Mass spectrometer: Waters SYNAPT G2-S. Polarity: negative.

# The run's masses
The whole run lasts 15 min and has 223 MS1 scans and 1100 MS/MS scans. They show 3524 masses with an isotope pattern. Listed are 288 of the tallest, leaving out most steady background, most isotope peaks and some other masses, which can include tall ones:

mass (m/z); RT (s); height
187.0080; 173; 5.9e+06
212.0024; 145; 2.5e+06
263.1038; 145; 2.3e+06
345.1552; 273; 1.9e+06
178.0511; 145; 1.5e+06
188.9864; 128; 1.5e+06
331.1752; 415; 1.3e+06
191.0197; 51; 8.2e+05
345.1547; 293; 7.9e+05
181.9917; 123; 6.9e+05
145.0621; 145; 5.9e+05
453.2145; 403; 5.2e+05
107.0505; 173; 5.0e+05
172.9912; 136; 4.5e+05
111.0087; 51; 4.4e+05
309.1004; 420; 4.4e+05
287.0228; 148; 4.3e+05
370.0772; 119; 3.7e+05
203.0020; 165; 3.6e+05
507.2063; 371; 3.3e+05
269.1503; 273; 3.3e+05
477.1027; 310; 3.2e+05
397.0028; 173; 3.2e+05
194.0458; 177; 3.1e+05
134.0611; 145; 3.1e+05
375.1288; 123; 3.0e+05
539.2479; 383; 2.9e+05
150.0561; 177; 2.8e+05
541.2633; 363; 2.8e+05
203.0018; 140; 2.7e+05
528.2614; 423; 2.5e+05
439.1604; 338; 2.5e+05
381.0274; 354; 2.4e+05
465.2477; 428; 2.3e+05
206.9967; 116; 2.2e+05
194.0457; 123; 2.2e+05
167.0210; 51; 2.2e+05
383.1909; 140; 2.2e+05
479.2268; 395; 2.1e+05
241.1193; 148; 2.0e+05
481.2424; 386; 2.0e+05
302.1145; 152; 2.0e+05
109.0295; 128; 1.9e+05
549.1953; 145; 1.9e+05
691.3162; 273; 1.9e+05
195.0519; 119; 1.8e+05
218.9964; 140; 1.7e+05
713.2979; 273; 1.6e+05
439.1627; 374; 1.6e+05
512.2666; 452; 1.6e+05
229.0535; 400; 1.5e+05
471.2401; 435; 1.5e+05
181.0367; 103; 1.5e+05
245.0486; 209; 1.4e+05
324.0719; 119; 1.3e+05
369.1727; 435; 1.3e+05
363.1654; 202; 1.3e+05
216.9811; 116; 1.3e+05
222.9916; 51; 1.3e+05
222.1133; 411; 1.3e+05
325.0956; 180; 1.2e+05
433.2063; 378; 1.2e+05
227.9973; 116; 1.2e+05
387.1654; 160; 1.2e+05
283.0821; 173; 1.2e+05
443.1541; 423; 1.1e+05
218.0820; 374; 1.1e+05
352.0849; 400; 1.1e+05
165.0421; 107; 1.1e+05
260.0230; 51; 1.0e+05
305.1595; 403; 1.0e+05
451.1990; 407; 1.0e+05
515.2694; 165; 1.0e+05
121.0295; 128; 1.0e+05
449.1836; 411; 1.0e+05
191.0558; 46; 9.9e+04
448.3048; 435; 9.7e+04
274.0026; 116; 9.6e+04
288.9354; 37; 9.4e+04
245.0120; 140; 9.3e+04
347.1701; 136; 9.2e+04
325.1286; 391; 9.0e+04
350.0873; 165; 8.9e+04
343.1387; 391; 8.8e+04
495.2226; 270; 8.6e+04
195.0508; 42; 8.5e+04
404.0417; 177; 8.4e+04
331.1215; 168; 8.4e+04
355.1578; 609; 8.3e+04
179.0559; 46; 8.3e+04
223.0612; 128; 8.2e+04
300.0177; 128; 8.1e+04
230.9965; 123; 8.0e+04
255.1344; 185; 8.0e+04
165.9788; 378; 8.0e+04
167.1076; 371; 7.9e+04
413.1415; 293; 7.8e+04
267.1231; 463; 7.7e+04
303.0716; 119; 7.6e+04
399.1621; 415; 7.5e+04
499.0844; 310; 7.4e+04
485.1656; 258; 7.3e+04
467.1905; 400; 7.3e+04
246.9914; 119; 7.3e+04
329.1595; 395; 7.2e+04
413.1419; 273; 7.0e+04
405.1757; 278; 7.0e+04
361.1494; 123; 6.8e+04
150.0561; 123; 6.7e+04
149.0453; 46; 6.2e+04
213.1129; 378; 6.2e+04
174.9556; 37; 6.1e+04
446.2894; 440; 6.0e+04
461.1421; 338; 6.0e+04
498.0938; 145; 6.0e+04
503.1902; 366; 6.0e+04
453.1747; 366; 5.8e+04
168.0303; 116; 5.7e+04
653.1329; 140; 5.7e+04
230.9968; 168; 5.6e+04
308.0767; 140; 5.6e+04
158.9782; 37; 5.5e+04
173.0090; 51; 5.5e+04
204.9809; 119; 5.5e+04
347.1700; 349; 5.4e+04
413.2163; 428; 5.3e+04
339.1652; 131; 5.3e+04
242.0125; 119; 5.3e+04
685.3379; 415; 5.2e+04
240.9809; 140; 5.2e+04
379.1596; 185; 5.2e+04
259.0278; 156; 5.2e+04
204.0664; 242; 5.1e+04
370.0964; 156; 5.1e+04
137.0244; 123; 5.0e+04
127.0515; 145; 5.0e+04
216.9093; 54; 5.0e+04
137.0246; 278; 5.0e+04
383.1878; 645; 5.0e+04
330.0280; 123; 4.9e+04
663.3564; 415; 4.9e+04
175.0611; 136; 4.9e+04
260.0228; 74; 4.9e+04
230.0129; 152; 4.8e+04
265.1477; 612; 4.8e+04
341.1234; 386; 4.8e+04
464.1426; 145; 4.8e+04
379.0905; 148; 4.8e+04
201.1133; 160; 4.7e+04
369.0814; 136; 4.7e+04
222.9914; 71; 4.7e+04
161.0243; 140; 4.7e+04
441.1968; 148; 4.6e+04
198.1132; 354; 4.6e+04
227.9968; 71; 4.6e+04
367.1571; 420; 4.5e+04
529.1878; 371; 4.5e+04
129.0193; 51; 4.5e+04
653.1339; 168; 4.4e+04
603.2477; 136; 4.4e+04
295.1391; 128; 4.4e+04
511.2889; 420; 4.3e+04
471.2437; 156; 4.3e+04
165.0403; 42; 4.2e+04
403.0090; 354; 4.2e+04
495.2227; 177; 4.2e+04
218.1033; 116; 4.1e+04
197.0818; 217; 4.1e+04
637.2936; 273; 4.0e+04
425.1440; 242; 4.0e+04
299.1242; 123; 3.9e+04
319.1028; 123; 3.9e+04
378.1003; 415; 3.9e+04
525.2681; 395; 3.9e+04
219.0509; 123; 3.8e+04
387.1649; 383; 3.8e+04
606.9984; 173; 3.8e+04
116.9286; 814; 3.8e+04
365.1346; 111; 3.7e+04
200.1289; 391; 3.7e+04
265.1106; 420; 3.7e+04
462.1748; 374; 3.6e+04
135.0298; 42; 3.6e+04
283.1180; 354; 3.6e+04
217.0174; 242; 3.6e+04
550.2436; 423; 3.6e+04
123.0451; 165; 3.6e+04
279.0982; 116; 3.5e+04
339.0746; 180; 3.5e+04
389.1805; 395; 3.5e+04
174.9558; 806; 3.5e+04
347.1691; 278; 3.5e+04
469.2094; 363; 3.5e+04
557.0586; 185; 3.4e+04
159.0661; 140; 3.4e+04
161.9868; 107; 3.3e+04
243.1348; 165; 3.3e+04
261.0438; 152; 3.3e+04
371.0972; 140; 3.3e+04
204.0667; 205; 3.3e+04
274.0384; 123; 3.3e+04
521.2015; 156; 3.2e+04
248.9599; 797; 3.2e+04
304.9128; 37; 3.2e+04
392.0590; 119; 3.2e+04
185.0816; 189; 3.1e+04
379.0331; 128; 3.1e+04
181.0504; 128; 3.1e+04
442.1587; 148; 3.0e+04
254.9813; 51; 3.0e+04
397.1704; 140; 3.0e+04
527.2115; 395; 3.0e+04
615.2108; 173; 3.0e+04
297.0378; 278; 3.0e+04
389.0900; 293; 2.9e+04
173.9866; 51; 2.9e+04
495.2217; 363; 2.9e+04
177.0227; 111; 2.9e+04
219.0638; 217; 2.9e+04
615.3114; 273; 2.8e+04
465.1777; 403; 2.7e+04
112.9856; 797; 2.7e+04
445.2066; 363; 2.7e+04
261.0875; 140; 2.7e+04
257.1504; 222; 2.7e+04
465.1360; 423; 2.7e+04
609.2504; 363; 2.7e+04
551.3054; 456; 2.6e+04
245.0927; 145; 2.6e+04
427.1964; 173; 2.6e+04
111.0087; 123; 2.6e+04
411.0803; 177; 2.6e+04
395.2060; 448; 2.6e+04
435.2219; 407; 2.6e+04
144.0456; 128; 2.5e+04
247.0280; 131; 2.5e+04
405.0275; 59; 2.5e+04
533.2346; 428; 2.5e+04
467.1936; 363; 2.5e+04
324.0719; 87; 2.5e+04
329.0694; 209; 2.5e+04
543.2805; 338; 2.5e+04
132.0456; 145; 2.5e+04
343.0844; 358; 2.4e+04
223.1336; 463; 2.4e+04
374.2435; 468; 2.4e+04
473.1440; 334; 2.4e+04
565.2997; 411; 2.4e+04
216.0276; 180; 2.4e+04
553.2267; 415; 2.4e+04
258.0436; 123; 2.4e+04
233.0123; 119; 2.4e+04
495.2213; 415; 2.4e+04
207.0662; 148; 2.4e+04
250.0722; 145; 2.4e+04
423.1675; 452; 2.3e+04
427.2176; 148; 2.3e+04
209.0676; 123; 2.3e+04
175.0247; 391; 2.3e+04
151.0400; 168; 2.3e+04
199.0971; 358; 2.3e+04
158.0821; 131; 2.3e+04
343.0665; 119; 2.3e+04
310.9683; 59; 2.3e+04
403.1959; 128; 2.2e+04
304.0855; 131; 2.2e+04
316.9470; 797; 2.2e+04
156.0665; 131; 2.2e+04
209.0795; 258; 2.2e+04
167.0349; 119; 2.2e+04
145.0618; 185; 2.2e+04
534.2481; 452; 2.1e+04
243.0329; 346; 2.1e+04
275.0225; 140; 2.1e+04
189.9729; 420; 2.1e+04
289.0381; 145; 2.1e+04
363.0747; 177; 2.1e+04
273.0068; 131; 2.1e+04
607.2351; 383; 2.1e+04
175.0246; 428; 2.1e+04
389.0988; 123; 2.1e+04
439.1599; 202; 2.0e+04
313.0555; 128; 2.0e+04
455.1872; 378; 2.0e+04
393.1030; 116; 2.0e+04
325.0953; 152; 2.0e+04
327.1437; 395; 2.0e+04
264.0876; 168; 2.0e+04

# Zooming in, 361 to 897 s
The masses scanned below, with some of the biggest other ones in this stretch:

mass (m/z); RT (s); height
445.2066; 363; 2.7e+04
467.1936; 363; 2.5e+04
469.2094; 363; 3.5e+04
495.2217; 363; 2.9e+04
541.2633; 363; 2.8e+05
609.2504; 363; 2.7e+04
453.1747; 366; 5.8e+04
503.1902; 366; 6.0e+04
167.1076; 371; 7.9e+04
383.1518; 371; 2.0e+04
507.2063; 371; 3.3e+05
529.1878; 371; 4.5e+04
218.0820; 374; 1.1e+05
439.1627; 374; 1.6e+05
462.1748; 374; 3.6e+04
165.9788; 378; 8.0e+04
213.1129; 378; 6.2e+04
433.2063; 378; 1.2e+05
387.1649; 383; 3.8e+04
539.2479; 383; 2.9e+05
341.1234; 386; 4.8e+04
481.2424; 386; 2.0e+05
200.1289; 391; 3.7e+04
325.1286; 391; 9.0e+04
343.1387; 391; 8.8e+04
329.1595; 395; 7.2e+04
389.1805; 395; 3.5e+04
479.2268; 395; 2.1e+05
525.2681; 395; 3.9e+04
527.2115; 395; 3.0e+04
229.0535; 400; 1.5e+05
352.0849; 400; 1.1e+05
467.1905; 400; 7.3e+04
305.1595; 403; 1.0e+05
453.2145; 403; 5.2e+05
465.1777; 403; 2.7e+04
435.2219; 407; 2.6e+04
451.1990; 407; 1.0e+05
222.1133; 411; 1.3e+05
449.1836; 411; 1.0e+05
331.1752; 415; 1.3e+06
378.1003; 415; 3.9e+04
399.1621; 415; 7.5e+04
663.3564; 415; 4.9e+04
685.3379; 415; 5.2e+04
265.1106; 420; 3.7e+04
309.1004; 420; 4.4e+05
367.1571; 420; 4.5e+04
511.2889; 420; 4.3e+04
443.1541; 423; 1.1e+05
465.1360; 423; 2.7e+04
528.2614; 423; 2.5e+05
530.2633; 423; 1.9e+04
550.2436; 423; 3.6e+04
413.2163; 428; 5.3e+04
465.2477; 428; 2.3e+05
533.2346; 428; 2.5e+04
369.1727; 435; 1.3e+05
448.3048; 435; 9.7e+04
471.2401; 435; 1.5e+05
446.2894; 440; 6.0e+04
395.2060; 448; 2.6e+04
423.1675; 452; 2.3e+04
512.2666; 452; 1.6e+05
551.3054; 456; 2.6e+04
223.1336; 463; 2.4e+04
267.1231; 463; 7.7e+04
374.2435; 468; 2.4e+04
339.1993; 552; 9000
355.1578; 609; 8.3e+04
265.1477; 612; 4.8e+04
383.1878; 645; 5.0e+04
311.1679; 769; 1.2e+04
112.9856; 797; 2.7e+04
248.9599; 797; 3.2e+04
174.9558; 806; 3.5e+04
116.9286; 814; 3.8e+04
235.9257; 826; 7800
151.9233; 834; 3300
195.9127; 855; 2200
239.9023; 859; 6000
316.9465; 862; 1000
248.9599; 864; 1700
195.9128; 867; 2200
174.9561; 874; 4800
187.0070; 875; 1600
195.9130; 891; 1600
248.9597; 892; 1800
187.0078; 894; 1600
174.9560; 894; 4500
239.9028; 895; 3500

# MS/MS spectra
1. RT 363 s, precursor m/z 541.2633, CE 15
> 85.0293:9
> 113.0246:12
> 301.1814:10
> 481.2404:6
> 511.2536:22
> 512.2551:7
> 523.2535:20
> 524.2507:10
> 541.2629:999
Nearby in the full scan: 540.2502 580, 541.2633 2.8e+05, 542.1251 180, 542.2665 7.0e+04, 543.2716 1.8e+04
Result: Ion formula probably C27H41O11-. This scan alone may not settle the call.
Peak assignments:
85.0293 C4H5O2-
113.0246 C5H5O3-
301.1814 C19H25O3-
511.2536 C26H39O10- (loss of CH2O)
523.2535 C27H39O10- (loss of H2O)
541.2629 precursor

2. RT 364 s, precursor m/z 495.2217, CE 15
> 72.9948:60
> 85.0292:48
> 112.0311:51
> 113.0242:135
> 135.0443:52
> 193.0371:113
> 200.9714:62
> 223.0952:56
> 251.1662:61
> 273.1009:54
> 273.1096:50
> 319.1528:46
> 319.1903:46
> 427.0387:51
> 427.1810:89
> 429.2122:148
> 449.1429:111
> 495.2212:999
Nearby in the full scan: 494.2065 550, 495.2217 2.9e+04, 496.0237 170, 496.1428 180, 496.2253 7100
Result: Ion formula probably C25H35O10-. This scan alone may not settle the call.

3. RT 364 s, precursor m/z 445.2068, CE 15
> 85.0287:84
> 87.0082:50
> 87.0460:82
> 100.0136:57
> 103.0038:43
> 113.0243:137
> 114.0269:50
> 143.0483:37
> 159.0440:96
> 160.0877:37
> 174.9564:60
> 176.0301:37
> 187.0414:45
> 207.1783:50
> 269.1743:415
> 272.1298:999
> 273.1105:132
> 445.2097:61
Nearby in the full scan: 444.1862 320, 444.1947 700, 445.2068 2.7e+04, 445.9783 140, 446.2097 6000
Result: Ion formula probably C21H33O10-. This scan alone may not settle the call. Much of the strong signal is not assigned to this ion.

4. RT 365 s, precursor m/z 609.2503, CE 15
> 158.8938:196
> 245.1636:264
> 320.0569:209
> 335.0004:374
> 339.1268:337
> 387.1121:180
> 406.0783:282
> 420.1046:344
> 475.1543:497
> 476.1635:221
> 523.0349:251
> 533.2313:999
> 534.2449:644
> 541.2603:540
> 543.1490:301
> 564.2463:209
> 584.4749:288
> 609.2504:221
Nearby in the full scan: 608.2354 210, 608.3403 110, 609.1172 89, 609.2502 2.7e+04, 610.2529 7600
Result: Ion formula probably C28H42NaO13-. Another ion of the same compound would help confirm this.

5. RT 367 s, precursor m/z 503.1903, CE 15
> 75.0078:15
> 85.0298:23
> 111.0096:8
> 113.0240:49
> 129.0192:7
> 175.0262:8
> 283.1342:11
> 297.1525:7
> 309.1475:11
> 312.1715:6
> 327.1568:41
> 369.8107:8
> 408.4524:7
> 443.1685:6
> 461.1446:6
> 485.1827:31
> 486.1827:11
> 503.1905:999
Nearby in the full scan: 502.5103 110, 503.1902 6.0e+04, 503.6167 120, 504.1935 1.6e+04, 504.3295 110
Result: Ion formula probably C26H31O10-.
Peak assignments:
75.0078 C2H3O3-
85.0298 C4H5O2-
111.0096 C5H3O3-
113.0240 C5H5O3-
129.0192 C5H5O4-
175.0262 C6H7O6-
283.1342 C18H19O3-
297.1525 C19H21O3-
309.1475 C20H21O3- (loss of C6H10O7)
443.1685 C24H27O8- (loss of C2H4O2)
461.1446 C23H25O10- (loss of C3H6)
485.1827 C26H29O9- (loss of H2O)
503.1905 precursor

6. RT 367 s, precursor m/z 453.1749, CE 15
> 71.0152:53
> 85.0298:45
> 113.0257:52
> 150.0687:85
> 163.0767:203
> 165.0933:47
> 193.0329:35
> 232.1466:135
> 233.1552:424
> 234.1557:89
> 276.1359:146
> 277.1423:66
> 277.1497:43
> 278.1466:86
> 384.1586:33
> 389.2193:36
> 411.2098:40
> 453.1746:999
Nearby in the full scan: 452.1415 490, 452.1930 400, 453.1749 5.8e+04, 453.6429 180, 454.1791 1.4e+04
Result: [M-H]- of C22H30O10; probably alpha-CEHC glucuronide, Cc1c(C)c2c(c(C)c1OC1OC(C(=O)O)C(O)C(O)C1O)CCC(C)(CCC(=O)O)O2 or a near isomer. Class: Organooxygen compounds.
Chance of each structure for C22H30O10 [M-H]-:
0.20 alpha-CEHC glucuronide, Cc1c(C)c2c(c(C)c1OC1OC(C(=O)O)C(O)C(O)C1O)CCC(C)(CCC(=O)O)O2
0.80 none of these
Peak assignments:
71.0152 C3H3O2-
85.0298 C4H5O2-
113.0257 C5H5O3-
163.0767 C10H11O2-
165.0933 C10H13O2-
233.1552 C15H21O2-
277.1423 C16H21O4- (loss of C6H8O6)
453.1746 precursor

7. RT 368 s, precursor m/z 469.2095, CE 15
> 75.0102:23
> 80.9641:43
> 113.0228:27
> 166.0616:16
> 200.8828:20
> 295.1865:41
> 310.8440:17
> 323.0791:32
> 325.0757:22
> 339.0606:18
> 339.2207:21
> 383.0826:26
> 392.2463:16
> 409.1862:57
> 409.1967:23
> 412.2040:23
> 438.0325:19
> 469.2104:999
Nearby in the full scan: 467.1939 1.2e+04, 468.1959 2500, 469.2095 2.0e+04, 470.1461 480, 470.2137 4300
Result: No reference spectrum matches. No formula scored well.

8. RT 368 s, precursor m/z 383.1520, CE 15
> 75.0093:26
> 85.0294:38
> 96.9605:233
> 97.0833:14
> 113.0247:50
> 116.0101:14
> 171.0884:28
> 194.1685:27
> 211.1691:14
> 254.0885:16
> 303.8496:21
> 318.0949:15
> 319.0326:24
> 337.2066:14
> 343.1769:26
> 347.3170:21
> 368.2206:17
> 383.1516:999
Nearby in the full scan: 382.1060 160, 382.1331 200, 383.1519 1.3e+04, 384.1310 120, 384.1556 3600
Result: C19H27O6S-; most likely C19H28O6S as [M-H]-. No structure assigned. Class: Steroids and steroid derivatives. This scan alone may not settle the call.
Chance of each structure for C19H28O6S [M-H]-:
0.20 3beta-sulfooxy-16alpha-hydroxy-androst-5-en-17-one, CC12CCC3C(CC=C4CC(OS(=O)(=O)O)CCC43C)C1CC(O)C2=O
0.06 CC12CCC3C(C(O)C=C4CC(OS(=O)(=O)O)CCC43C)C1CCC2=O
0.05 CC12CCC3C(CC=C4CC(O)(OS(=O)(=O)O)CCC43C)C1CCC2=O
0.05 11-ketoetiocholanolone sulfate, CC12CC(=O)C3C(CCC4CC(OS(=O)(=O)O)CCC43C)C1CCC2=O
0.04 19-hydroxy-17-oxoandrost-5-en-3-yl sulfuric acid, CC12CCC3C(CC=C4CC(OS(=O)(=O)O)CCC43CO)C1CCC2=O
0.60 none of these
Peak assignments:
75.0093 C2H3O3-
85.0294 C4H5O2-
96.9605 HO4S-
113.0247 C5H5O3-
211.1691 C13H23O2- (loss of C6H4O4S)
383.1516 precursor

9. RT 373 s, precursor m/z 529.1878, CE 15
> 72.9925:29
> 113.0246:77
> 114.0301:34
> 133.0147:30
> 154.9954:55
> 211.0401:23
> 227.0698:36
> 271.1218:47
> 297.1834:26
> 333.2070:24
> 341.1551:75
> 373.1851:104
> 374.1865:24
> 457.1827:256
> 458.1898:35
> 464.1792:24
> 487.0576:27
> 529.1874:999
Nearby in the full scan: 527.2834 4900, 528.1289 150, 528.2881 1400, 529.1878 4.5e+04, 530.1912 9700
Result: The ion is C22H34NaO13-. Another ion of the same compound would help confirm this.

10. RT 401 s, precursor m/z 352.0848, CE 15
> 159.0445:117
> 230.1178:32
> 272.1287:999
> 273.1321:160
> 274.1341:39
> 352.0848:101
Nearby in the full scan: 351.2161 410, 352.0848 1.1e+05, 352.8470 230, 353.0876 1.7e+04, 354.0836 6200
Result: C16H18NO6S-; most likely C16H19NO6S as [M-H]-. No structure assigned.
Peak assignments:
159.0445 C10H7O2- (loss of C6H11NO4S)
272.1287 C16H18NO3- (loss of SO3)
352.0848 precursor

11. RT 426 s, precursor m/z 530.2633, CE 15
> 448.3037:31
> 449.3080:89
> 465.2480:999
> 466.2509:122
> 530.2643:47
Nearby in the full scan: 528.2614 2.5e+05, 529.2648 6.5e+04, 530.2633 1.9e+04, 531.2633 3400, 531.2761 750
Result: Ion formula probably C26H42NO8S-. What was isolated is the M+2 isotope of that ion.

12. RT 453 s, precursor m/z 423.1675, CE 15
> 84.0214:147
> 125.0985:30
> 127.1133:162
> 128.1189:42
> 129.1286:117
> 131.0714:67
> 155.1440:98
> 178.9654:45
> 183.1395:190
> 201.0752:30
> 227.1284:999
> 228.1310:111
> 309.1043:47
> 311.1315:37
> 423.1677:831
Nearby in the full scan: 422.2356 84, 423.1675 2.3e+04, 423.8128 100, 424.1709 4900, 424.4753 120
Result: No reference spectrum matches. No formula scored well.

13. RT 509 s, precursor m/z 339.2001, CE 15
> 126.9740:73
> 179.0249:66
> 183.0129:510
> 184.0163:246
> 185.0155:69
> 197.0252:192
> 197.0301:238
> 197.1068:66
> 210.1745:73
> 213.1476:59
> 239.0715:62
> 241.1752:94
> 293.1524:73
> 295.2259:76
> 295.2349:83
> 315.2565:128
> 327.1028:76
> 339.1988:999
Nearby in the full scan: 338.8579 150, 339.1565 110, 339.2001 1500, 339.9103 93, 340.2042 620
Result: Ion formula probably C19H31O3S-.

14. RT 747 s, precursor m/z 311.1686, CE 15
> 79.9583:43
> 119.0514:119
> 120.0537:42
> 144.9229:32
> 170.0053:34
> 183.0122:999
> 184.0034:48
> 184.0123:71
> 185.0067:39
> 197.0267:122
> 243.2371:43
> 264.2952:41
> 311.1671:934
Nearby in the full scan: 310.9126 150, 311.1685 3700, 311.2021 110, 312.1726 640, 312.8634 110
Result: C17H27O3S-; most likely C17H28O3S as [M-H]-. No structure assigned. Class: Benzene and substituted derivatives.
Chance of each structure for C17H28O3S [M-H]-:
0.13 4-undecan-3-ylbenzenesulfonic acid, CCCCCCCCC(CC)c1ccc(S(=O)(=O)O)cc1
0.11 4-undecan-6-ylbenzenesulfonic acid, CCCCCC(CCCCC)c1ccc(S(=O)(=O)O)cc1
0.07 C11-LAS, CCCCCCC(CCCC)c1ccc(S(=O)(=O)O)cc1
0.07 4-undecan-2-ylbenzenesulfonic acid, CCCCCCCCCC(C)c1ccc(S(=O)(=O)O)cc1
0.62 none of these
Peak assignments:
119.0514 C8H7O- (loss of C9H20O2S)
183.0122 C8H7O3S- (loss of C9H20)
197.0267 C9H9O3S- (loss of C8H18)
311.1671 precursor

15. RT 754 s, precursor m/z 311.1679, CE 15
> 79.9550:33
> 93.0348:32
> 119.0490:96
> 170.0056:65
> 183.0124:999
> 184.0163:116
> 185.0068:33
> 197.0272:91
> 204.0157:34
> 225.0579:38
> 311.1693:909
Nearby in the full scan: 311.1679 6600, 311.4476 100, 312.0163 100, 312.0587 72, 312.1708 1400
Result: C17H27O3S-; most likely C17H28O3S as [M-H]-. No structure assigned. Class: Benzene and substituted derivatives.
Chance of each structure for C17H28O3S [M-H]-:
0.13 4-undecan-3-ylbenzenesulfonic acid, CCCCCCCCC(CC)c1ccc(S(=O)(=O)O)cc1
0.11 4-undecan-6-ylbenzenesulfonic acid, CCCCCC(CCCCC)c1ccc(S(=O)(=O)O)cc1
0.07 C11-LAS, CCCCCCC(CCCC)c1ccc(S(=O)(=O)O)cc1
0.07 4-undecan-2-ylbenzenesulfonic acid, CCCCCCCCCC(C)c1ccc(S(=O)(=O)O)cc1
0.62 none of these
Peak assignments:
119.0490 C8H7O- (loss of C9H20O2S)
183.0124 C8H7O3S- (loss of C9H20)
197.0272 C9H9O3S- (loss of C8H18)
311.1693 precursor

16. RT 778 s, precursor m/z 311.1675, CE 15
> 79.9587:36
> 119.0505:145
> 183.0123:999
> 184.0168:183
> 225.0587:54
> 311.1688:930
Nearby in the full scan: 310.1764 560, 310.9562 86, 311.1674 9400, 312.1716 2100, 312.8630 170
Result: C17H27O3S-; most likely C17H28O3S as [M-H]-. No structure assigned. Class: Benzene and substituted derivatives.
Chance of each structure for C17H28O3S [M-H]-:
0.13 4-undecan-3-ylbenzenesulfonic acid, CCCCCCCCC(CC)c1ccc(S(=O)(=O)O)cc1
0.11 4-undecan-6-ylbenzenesulfonic acid, CCCCCC(CCCCC)c1ccc(S(=O)(=O)O)cc1
0.07 C11-LAS, CCCCCCC(CCCC)c1ccc(S(=O)(=O)O)cc1
0.07 4-undecan-2-ylbenzenesulfonic acid, CCCCCCCCCC(C)c1ccc(S(=O)(=O)O)cc1
0.62 none of these
Peak assignments:
119.0505 C8H7O- (loss of C9H20O2S)
183.0123 C8H7O3S- (loss of C9H20)
225.0587 C11H13O3S- (loss of C6H14)
311.1688 precursor

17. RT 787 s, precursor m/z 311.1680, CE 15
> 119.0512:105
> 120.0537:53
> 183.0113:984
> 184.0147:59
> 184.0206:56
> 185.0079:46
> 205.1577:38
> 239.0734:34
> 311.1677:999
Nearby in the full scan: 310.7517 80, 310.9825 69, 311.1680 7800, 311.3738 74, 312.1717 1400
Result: C17H27O3S-; most likely C17H28O3S as [M-H]-. No structure assigned. Class: Benzene and substituted derivatives.
Chance of each structure for C17H28O3S [M-H]-:
0.13 4-undecan-3-ylbenzenesulfonic acid, CCCCCCCCC(CC)c1ccc(S(=O)(=O)O)cc1
0.11 4-undecan-6-ylbenzenesulfonic acid, CCCCCC(CCCCC)c1ccc(S(=O)(=O)O)cc1
0.07 C11-LAS, CCCCCCC(CCCC)c1ccc(S(=O)(=O)O)cc1
0.07 4-undecan-2-ylbenzenesulfonic acid, CCCCCCCCCC(C)c1ccc(S(=O)(=O)O)cc1
0.62 none of these
Peak assignments:
119.0512 C8H7O- (loss of C9H20O2S)
183.0113 C8H7O3S- (loss of C9H20)
311.1677 precursor

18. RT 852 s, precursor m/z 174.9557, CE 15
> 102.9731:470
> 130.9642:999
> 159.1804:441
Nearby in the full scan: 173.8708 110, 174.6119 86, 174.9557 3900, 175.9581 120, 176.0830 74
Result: Reads as inorganic or metal-containing ion. This scan alone may not settle the call.

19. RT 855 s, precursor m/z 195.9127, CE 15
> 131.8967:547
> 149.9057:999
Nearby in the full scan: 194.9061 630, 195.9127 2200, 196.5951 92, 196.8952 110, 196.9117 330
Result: Probably not a sample metabolite as such: iron adduct ion, FeC2H4O5S-.

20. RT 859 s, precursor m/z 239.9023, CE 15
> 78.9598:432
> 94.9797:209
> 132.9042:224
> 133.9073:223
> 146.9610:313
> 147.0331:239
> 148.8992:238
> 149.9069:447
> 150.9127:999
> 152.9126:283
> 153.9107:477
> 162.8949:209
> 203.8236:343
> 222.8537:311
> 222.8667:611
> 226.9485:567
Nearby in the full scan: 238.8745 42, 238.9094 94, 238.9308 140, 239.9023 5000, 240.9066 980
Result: Reads as inorganic or metal-containing ion. This scan alone may not settle the call.

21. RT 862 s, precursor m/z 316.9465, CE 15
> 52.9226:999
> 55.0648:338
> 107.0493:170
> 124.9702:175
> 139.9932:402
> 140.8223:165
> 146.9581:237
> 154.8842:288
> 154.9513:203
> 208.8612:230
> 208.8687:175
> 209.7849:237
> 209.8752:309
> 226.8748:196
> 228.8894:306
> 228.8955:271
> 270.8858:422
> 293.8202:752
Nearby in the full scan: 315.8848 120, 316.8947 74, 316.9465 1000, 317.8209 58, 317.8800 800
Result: Reads as inorganic or metal-containing ion. This scan alone may not settle the call.

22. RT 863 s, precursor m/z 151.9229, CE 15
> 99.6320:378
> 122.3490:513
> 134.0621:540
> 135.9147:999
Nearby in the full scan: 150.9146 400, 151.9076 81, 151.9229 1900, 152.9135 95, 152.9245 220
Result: Reads as inorganic or metal-containing ion. This scan alone may not settle the call.

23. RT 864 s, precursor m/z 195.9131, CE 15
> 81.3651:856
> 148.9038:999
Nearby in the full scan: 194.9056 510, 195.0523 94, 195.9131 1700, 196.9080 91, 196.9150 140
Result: Ion formula probably C5HCl3NO-. This scan alone may not settle the call. Much of the strong signal is not assigned to this ion.

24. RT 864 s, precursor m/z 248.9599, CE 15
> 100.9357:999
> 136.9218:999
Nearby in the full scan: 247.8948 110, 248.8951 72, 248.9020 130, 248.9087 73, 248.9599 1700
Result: Reads as inorganic or metal-containing ion. This scan alone may not settle the call.

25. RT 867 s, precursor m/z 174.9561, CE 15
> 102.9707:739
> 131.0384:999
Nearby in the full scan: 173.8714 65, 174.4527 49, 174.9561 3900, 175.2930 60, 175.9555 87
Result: Reads as inorganic or metal-containing ion. This scan alone may not settle the call.

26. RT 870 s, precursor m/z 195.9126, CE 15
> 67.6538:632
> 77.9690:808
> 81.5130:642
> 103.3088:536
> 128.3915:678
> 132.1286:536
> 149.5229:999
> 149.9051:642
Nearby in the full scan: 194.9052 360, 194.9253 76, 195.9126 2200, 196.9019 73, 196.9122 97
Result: Ion formula probably C5HCl3NO-. This scan alone may not settle the call. Much of the strong signal is not assigned to this ion.

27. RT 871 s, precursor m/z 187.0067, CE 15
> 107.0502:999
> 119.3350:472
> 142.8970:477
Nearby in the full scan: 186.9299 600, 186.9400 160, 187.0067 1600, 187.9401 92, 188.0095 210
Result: C7H7O4S-; most likely C7H8O4S as [M-H]-. No structure assigned. Class: Organic sulfuric acids and derivatives.
Chance of each structure for C7H8O4S [M-H]-:
0.04 (3-methylphenyl) hydrogen sulfate, Cc1cccc(OS(=O)(=O)O)c1
0.04 p-Cresol sulfate, Cc1ccc(OS(=O)(=O)O)cc1
0.04 o-cresol sulfate, Cc1ccccc1OS(=O)(=O)O
0.88 none of these
Peak assignments:
107.0502 C7H7O- (loss of SO3)

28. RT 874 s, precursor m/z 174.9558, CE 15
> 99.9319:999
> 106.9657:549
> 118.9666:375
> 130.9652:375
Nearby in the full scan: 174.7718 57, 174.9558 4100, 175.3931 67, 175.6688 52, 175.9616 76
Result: Reads as inorganic or metal-containing ion. This scan alone may not settle the call.

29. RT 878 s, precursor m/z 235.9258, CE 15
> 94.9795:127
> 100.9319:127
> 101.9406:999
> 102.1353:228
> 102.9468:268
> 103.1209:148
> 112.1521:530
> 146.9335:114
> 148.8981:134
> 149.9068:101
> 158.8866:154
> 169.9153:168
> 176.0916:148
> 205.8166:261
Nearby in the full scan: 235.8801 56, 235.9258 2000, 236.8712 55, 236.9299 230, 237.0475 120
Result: Reads as inorganic or metal-containing ion. This scan alone may not settle the call.

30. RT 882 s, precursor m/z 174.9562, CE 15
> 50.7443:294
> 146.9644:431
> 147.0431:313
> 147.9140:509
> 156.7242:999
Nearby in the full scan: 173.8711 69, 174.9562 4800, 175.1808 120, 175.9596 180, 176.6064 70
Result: Reads as inorganic or metal-containing ion. This scan alone may not settle the call.

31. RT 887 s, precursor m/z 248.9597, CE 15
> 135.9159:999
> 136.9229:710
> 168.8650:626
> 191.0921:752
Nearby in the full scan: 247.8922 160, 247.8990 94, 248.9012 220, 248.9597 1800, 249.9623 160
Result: Reads as inorganic or metal-containing ion. This scan alone may not settle the call.

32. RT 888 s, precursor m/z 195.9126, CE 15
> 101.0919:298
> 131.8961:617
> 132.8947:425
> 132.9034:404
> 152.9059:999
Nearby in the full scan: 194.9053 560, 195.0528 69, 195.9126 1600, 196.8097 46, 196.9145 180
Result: Ion formula probably C5HCl3NO-. This scan alone may not settle the call.

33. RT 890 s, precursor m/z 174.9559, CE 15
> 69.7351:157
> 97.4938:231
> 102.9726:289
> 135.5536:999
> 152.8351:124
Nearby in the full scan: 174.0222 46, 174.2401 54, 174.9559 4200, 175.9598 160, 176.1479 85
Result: Reads as inorganic or metal-containing ion. This scan alone may not settle the call.

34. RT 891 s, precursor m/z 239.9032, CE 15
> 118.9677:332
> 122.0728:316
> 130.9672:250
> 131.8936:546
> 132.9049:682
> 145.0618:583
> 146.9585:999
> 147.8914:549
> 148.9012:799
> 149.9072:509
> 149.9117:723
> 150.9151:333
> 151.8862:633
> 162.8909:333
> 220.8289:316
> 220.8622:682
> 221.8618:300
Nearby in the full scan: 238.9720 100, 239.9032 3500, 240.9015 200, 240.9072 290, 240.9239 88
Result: Reads as inorganic or metal-containing ion. This scan alone may not settle the call.

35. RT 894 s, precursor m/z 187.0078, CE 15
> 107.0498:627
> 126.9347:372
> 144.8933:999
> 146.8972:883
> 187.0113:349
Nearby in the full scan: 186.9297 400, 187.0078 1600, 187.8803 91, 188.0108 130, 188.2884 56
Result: C7H7O4S-; most likely C7H8O4S as [M-H]-. No structure assigned. Much of the strong signal is not assigned to this ion.

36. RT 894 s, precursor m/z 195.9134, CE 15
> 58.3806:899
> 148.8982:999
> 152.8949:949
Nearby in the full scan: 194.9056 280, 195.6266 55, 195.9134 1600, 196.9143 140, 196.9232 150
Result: Ion formula probably C5HCl3NO-. This scan alone may not settle the call. Much of the strong signal is not assigned to this ion.

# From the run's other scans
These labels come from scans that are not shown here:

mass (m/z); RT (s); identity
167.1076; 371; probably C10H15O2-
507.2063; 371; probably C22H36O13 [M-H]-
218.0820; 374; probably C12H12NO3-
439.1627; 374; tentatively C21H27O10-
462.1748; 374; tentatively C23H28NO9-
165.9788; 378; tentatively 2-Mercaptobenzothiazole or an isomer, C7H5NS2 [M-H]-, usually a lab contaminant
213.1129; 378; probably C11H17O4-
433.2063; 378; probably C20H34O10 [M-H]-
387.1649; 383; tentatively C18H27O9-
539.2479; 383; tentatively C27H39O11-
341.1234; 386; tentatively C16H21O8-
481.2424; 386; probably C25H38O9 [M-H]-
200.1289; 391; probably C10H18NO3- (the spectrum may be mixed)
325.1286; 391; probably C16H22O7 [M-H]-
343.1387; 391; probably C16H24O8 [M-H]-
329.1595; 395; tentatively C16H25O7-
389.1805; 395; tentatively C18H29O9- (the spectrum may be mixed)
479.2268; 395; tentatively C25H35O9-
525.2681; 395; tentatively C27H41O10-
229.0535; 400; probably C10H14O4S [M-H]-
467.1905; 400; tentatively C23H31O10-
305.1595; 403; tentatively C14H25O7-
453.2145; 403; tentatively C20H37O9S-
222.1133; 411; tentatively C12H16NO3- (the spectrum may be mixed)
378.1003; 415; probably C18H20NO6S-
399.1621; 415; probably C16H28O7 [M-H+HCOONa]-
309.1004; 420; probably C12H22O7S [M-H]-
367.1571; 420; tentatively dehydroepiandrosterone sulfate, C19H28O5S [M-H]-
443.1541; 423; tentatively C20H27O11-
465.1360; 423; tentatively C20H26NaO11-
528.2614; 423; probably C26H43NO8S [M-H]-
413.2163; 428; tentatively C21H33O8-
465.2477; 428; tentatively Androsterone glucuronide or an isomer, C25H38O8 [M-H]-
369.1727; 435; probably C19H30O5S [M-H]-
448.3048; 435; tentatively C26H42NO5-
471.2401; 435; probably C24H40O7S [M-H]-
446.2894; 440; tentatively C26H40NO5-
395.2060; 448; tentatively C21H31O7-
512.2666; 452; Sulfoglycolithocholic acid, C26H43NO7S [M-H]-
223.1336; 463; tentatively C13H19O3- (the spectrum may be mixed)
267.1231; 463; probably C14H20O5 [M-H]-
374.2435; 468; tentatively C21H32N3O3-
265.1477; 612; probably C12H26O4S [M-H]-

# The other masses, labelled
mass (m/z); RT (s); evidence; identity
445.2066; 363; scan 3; tentatively C21H33O10- (the spectrum may be mixed)
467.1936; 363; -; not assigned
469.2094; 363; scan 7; not assigned
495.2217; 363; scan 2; tentatively C25H35O10-
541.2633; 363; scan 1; tentatively C27H41O11-
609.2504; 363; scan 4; tentatively C28H42NaO13-
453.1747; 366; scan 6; likely alpha-CEHC glucuronide or an isomer, C22H30O10 [M-H]-
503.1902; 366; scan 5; tentatively C26H31O10-
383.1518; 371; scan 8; probably C19H28O6S [M-H]-
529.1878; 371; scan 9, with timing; probably [M+Na-2H]- of the molecule that gives 507.2063 (C22H36O13)
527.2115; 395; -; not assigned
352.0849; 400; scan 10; probably C16H19NO6S [M-H]-
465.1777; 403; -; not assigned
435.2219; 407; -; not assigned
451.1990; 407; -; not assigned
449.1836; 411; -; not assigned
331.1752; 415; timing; probably [M-H]- of the molecule that gives 399.1621 (C16H28O7)
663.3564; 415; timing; probably [2M-H]- of the molecule that gives 399.1621 (C16H28O7)
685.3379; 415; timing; probably [2M+Na-2H]- of the molecule that gives 399.1621 (C16H28O7)
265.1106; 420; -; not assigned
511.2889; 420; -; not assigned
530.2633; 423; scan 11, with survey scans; probably an isotope peak of 528.2614
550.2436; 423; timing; probably [M+Na-2H]- of the molecule that gives 528.2614 (C26H43NO8S)
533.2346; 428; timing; probably [M-H+HCOONa]- of the molecule that gives 465.2477 (tentatively Androsterone glucuronide or an isomer)
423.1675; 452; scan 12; not assigned
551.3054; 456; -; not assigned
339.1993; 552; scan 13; tentatively C19H31O3S-
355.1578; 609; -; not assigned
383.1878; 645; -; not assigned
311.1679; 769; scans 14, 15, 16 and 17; probably C17H28O3S [M-H]-
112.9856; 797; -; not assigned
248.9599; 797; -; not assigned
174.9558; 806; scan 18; probably an inorganic or metal-containing ion
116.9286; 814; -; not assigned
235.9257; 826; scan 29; probably an inorganic or metal-containing ion
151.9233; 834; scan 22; probably an inorganic or metal-containing ion
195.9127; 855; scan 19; probably an iron adduct ion
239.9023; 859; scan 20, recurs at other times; probably an inorganic or metal-containing ion (perhaps background, or a peak's tail)
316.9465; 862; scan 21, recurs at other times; probably an inorganic or metal-containing ion (perhaps background, or a peak's tail)
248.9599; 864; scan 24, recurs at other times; probably an inorganic or metal-containing ion (perhaps background, or a peak's tail)
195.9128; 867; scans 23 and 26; tentatively C5HCl3NO- (the spectrum may be mixed)
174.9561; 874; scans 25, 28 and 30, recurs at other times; probably an inorganic or metal-containing ion (perhaps background, or a peak's tail)
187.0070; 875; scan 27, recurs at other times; probably C7H8O4S [M-H]- (perhaps background, or a peak's tail)
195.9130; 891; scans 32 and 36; tentatively C5HCl3NO-
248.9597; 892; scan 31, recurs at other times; probably an inorganic or metal-containing ion (perhaps background, or a peak's tail)
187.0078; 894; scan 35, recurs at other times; probably C7H8O4S [M-H]- (the spectrum may be mixed) (perhaps background, or a peak's tail)
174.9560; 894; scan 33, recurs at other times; probably an inorganic or metal-containing ion (perhaps background, or a peak's tail)
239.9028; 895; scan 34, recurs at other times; probably an inorganic or metal-containing ion (perhaps background, or a peak's tail)

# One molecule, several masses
- At 371 s, 2 masses probably come from one molecule, C22H36O13: 507.2063 [M-H]- and 529.1878 [M+Na-2H]-.
- At 415 s, 4 masses probably come from one molecule, C16H28O7: 399.1621 [M-H+HCOONa]-, 331.1752 [M-H]-, 663.3564 [2M-H]- and 685.3379 [2M+Na-2H]-.
- At 423 s, 2 masses probably come from one molecule, C26H43NO8S: 528.2614 [M-H]- and 550.2436 [M+Na-2H]-.
- At 428 s, 2 masses probably come from one molecule, tentatively Androsterone glucuronide or an isomer (C25H38O8): 465.2477 [M-H]- and 533.2346 [M-H+HCOONa]-.